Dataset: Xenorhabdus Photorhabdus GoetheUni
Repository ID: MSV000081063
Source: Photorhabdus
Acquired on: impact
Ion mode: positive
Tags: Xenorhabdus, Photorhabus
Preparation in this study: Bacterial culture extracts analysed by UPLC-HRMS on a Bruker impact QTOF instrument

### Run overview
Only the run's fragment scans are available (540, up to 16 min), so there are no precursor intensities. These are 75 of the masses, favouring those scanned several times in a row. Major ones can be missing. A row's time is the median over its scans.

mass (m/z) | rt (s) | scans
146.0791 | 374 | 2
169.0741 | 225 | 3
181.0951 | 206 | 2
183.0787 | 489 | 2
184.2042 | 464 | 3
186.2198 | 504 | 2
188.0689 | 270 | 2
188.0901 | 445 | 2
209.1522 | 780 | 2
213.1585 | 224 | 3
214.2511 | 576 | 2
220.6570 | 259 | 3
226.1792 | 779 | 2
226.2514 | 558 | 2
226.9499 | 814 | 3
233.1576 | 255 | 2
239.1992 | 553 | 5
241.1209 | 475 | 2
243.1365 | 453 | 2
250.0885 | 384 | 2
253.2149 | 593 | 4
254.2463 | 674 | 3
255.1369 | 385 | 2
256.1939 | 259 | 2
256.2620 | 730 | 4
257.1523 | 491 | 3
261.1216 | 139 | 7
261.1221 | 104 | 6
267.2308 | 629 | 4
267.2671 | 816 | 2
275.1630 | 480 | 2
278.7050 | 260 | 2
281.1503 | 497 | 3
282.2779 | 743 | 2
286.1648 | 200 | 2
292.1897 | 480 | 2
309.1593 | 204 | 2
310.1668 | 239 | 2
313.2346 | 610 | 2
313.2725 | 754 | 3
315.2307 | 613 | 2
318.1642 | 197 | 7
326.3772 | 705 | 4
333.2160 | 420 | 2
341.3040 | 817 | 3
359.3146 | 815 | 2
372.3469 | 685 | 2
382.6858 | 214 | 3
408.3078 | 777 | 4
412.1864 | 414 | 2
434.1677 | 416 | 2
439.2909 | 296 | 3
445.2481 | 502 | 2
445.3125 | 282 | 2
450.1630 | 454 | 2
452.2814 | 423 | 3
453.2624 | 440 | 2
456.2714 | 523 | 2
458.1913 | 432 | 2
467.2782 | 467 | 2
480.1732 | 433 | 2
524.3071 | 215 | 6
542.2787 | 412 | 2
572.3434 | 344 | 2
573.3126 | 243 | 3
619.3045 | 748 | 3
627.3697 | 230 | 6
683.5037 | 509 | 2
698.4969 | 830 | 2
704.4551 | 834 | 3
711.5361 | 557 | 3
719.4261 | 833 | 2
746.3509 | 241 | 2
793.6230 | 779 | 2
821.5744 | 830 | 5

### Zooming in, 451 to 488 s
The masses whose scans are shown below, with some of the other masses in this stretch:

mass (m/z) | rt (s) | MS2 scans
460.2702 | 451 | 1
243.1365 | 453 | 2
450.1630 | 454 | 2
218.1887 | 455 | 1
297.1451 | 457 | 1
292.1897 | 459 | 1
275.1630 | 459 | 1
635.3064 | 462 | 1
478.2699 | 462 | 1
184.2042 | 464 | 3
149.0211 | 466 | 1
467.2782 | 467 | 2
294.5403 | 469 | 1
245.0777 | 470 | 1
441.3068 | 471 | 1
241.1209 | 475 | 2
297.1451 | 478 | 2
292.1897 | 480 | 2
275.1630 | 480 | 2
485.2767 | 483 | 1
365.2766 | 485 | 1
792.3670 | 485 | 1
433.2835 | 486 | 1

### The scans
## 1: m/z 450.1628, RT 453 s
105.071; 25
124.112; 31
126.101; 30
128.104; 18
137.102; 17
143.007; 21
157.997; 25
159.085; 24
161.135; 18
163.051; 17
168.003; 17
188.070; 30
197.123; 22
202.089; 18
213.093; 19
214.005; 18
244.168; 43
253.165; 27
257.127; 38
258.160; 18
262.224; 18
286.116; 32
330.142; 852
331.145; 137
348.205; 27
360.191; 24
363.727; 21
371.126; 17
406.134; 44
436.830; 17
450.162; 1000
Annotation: Tentative composition C22H25N3NaO6+. Another ion of the same compound would help confirm this. (p = 0.70).
Annotated peaks:
244.168 C16H22NO+
450.162 C22H25N3NaO6+ (precursor)

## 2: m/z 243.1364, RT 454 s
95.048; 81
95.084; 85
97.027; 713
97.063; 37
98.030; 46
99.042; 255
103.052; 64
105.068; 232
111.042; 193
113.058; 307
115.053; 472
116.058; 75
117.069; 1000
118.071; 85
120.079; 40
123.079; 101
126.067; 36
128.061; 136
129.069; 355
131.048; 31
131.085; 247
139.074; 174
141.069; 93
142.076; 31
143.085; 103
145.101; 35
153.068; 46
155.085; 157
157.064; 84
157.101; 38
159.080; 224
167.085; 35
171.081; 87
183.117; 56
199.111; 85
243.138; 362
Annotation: Composition C16H19O2+; not identified further. (p = 0.99).
Annotated peaks:
95.048 C6H7O+
95.084 C7H11+
97.027 C5H5O2+
99.042 C5H7O2+
103.052 C8H7+
105.068 C8H9+
111.042 C6H7O2+
113.058 C6H9O2+
115.053 C9H7+
117.069 C9H9+
123.079 C8H11O+
129.069 C10H9+
131.085 C10H11+
139.074 C8H11O2+
141.069 C11H9+
143.085 C11H11+
153.068 C12H9+ (C4H10O2 lost)
155.085 C12H11+ (C4H8O2 lost)
157.064 C11H9O+ (C5H10O lost)
159.080 C11H11O+ (C5H8O lost)
171.081 C12H11O+ (C4H8O lost)
199.111 C14H15O+ (C2H4O lost)
243.138 C16H19O2+ (precursor)

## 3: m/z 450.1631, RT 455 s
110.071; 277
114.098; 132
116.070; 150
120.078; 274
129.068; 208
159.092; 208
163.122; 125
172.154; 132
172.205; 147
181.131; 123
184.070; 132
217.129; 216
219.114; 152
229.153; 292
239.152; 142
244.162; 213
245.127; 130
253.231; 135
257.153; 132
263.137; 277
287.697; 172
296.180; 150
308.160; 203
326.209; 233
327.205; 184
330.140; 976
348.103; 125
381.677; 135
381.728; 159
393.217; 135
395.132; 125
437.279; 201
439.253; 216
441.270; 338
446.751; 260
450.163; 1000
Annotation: Tentative composition C22H25N3NaO6+. Another ion of the same compound would help confirm this.

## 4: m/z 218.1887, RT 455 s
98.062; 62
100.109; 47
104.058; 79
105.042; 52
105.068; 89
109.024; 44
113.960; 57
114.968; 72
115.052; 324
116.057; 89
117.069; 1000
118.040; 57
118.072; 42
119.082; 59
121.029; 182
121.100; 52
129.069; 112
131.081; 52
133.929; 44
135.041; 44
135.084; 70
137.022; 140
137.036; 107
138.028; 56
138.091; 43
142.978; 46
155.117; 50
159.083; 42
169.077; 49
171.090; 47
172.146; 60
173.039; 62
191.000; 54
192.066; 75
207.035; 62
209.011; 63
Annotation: Tentative composition C15H24N+. (p = 0.81).
Annotated peaks:
105.068 C8H9+
115.052 C9H7+
117.069 C9H9+
121.100 C9H13+ (C6H11N lost)

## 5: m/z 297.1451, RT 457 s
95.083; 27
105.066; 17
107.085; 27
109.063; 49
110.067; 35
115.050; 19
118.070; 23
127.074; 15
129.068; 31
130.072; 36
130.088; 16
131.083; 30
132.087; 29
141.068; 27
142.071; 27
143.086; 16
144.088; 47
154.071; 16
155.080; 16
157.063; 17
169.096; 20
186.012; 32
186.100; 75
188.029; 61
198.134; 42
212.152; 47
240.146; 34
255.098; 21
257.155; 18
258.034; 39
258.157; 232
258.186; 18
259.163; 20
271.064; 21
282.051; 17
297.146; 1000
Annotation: Composition C17H22NaO3+; not identified further. Another ion of the same compound would help confirm this. (p = 0.96).
Annotated peaks:
107.085 C8H11+
109.063 C7H9O+
127.074 C7H11O2+
157.063 C11H9O+
255.098 C14H16NaO3+ (C3H6 lost)
297.146 C17H22NaO3+ (precursor)

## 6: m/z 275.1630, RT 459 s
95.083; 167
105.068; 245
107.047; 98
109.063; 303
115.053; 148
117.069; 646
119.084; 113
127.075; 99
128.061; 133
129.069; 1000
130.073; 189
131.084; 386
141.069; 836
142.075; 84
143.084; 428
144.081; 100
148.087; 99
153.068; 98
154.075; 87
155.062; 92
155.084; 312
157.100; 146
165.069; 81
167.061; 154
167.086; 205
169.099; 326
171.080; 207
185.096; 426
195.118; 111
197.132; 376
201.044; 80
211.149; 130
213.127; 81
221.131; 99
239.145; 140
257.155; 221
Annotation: Composition C17H23O3+; not identified further. (p = 1.00).
Annotated peaks:
95.083 C7H11+
105.068 C8H9+
107.047 C7H7O+
109.063 C7H9O+
115.053 C9H7+
117.069 C9H9+
119.084 C9H11+
127.075 C7H11O2+
129.069 C10H9+
131.084 C10H11+
141.069 C11H9+
143.084 C11H11+
155.084 C12H11+
157.100 C12H13+
169.099 C13H13+
171.080 C12H11O+
185.096 C13H13O+ (C4H10O2 lost)
197.132 C15H17+ (C2H6O3 lost)
211.149 C16H19+ (CH2O2 + H2O lost)
213.127 C15H17O+ (C2H6O2 lost)
221.131 C17H17+ (3 H2O lost)

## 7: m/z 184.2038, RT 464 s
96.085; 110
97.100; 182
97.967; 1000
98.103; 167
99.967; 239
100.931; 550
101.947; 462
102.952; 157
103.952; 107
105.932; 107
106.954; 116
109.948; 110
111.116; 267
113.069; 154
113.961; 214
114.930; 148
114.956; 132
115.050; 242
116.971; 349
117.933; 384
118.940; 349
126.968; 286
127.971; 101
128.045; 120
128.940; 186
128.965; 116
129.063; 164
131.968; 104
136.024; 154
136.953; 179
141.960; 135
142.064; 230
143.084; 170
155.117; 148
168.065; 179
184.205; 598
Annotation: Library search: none. Formula: undetermined. Low-mass fragments fit 111.116 C8H15+, 97.100 C7H13+.

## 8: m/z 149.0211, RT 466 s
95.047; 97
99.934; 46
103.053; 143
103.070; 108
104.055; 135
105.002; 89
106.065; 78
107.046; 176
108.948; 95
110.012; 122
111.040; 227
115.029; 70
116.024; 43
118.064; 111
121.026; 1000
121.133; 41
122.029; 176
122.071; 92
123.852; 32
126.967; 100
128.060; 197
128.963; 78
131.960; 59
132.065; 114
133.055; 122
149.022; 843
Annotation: Tentative composition C8H5O3+. Possibly formed in the source.

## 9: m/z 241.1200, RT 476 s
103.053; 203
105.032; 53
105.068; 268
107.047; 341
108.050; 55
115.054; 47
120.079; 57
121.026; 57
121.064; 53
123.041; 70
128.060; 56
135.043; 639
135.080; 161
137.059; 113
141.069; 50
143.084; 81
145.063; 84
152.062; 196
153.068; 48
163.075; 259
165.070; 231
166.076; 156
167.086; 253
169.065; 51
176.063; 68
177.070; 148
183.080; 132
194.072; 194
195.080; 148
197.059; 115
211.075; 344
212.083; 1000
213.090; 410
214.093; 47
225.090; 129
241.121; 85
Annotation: Formula only (level 4): ion C16H17O2+; adduct uncertain.
Annotated peaks:
103.053 C8H7+
105.032 C7H5O+
105.068 C8H9+
107.047 C7H7O+
115.054 C9H7+
121.026 C7H5O2+
121.064 C8H9O+
123.041 C7H7O2+
135.043 C8H7O2+
135.080 C9H11O+
137.059 C8H9O2+
141.069 C11H9+
143.084 C11H11+ (C5H6O2 lost)
145.063 C10H9O+ (C6H8O lost)
153.068 C12H9+ (C4H8O2 lost)
163.075 C10H11O2+ (C6H6 lost)
165.070 C13H9+ (C3H8O2 lost)
177.070 C14H9+
183.080 C13H11O+ (C3H6O lost)
195.080 C14H11O+ (C2H6O lost)
197.059 C13H9O2+ (C3H8 lost)
211.075 C14H11O2+ (C2H6 lost)
213.090 C14H13O2+ (C2H4 lost)
225.090 C15H13O2+ (CH4 lost)
241.121 C16H17O2+ (precursor)

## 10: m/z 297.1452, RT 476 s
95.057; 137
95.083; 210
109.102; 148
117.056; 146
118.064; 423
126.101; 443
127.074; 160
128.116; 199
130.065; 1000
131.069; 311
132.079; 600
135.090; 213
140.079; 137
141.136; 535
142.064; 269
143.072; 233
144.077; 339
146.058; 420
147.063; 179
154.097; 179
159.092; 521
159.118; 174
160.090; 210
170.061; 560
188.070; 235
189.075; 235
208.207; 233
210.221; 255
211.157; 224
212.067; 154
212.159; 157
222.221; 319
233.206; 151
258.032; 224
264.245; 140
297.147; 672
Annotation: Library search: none. Formula: undetermined. Losses from the precursor: C6H10O5 to 135.090. Low-mass fragments fit 141.136 C8H17N2+, 118.064 C8H8N+, 109.102 C8H13+.

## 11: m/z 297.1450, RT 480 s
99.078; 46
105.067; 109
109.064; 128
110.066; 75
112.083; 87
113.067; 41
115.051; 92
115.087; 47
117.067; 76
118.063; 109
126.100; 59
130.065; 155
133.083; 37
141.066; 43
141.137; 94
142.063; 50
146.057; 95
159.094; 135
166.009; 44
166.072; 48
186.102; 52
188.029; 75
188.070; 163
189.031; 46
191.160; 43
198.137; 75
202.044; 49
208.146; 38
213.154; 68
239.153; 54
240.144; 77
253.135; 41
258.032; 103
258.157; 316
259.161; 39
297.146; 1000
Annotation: Composition C17H22NaO3+; not identified further. Another ion of the same compound would help confirm this.

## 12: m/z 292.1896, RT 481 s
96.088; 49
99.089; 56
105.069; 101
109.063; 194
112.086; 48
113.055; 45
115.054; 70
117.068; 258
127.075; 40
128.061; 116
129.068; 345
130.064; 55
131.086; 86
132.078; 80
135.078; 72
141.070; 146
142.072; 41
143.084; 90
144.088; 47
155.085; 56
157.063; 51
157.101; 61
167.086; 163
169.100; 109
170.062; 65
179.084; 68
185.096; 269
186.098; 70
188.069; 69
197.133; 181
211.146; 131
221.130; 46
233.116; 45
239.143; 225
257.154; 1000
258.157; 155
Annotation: C17H26NO3+; most likely C17H22O3 as [M+NH4]+. No structure assigned. (p = 0.89).
Annotated peaks:
105.069 C8H9+
109.063 C7H9O+
115.054 C9H7+
117.068 C9H9+
127.075 C7H11O2+
129.068 C10H9+
131.086 C10H11+
135.078 C9H11O+
141.070 C11H9+
143.084 C11H11+
155.085 C12H11+
157.063 C11H9O+
157.101 C12H13+
179.084 C14H11+
211.146 C16H19+
221.130 C17H17+
233.116 C14H17O3+ (C3H9N lost)
239.143 C17H19O+ (2 H2O + NH3 lost)
257.154 C17H21O2+ (H2O + NH3 lost)

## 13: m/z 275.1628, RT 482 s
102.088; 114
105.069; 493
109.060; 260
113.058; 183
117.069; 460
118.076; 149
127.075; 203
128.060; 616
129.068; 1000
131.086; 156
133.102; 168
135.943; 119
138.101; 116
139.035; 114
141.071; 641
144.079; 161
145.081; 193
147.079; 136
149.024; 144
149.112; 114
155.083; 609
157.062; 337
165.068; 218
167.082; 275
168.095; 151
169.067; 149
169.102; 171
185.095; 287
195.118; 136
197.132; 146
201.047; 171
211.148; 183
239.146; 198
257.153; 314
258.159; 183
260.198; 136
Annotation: Appears at about the same time as scan 12, and together they fit one molecule, C17H22O3, as [M+NH4]+ there and [M+H]+ here. That would make the ion C17H23O3+.
Annotated peaks:
105.069 C8H9+
113.058 C6H9O2+
117.069 C9H9+
127.075 C7H11O2+
129.068 C10H9+
131.086 C10H11+
147.079 C10H11O+
155.083 C12H11+
157.062 C11H9O+
185.095 C13H13O+ (C4H10O2 lost)
197.132 C15H17+ (C2H6O3 lost)
211.148 C16H19+ (CH2O2 + H2O lost)
257.153 C17H21O2+ (H2O lost)

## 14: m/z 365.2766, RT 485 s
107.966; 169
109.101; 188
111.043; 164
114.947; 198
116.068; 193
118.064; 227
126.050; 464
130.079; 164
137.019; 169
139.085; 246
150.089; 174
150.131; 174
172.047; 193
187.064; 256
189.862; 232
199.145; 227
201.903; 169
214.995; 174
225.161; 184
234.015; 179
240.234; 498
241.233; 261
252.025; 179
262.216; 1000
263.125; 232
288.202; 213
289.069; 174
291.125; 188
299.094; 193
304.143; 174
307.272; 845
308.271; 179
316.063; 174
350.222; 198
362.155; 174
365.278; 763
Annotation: [M+Na]+ of C19H38N2O3; a weak lead is Lauramidopropyl betaine, CCCCCCCCCCCC(=O)NCCC[N+](C)(C)CC(=O)[O-] or something close to it.

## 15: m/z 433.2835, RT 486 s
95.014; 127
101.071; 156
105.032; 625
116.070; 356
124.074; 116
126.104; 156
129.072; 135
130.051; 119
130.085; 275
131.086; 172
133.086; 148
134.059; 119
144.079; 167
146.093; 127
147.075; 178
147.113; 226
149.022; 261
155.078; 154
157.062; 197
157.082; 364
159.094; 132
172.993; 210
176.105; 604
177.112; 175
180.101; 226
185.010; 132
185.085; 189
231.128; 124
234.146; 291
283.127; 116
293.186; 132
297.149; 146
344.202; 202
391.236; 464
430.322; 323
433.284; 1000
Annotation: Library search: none. Formula: undetermined. Losses from the precursor: C3H6 to 391.236. Low-mass fragments fit 116.070 C5H10NO2+, 101.071 C4H9N2O+.

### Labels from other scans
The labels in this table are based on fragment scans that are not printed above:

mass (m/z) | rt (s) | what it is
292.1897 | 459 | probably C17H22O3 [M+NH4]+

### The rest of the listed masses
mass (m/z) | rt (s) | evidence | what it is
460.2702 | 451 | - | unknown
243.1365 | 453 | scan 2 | C16H19O2+
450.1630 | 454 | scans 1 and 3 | tentatively C22H25N3NaO6+
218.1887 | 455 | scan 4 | tentatively C15H24N+
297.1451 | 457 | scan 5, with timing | probably [M+Na]+ of the molecule that gives 292.1897 (C17H22O3)
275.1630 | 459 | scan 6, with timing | probably [M+H]+ of the molecule that gives 292.1897 (C17H22O3)
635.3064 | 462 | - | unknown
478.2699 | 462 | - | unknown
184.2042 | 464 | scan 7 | unknown
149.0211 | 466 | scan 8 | tentatively C8H5O3+
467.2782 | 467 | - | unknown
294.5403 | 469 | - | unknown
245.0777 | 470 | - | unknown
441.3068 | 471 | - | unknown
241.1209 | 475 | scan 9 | C16H17O2+
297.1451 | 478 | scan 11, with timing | probably [M+Na]+ of the molecule that gives 292.1897 (C17H22O3)
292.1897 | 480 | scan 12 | probably C17H22O3 [M+NH4]+
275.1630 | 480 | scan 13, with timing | probably [M+H]+ of the molecule that gives 292.1897 (C17H22O3)
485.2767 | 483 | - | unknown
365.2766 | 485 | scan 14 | tentatively Lauramidopropyl betaine or an isomer, C19H38N2O3 [M+Na]+, usually a lab contaminant
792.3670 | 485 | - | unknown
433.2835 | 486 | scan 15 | unknown

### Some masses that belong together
- At 459 s, 3 masses probably come from one molecule, C17H22O3: 292.1897 [M+NH4]+, 275.1630 [M+H]+ and 297.1451 [M+Na]+.
- At 480 s, 3 masses probably come from one molecule, C17H22O3: 292.1897 [M+NH4]+, 275.1630 [M+H]+ and 297.1451 [M+Na]+.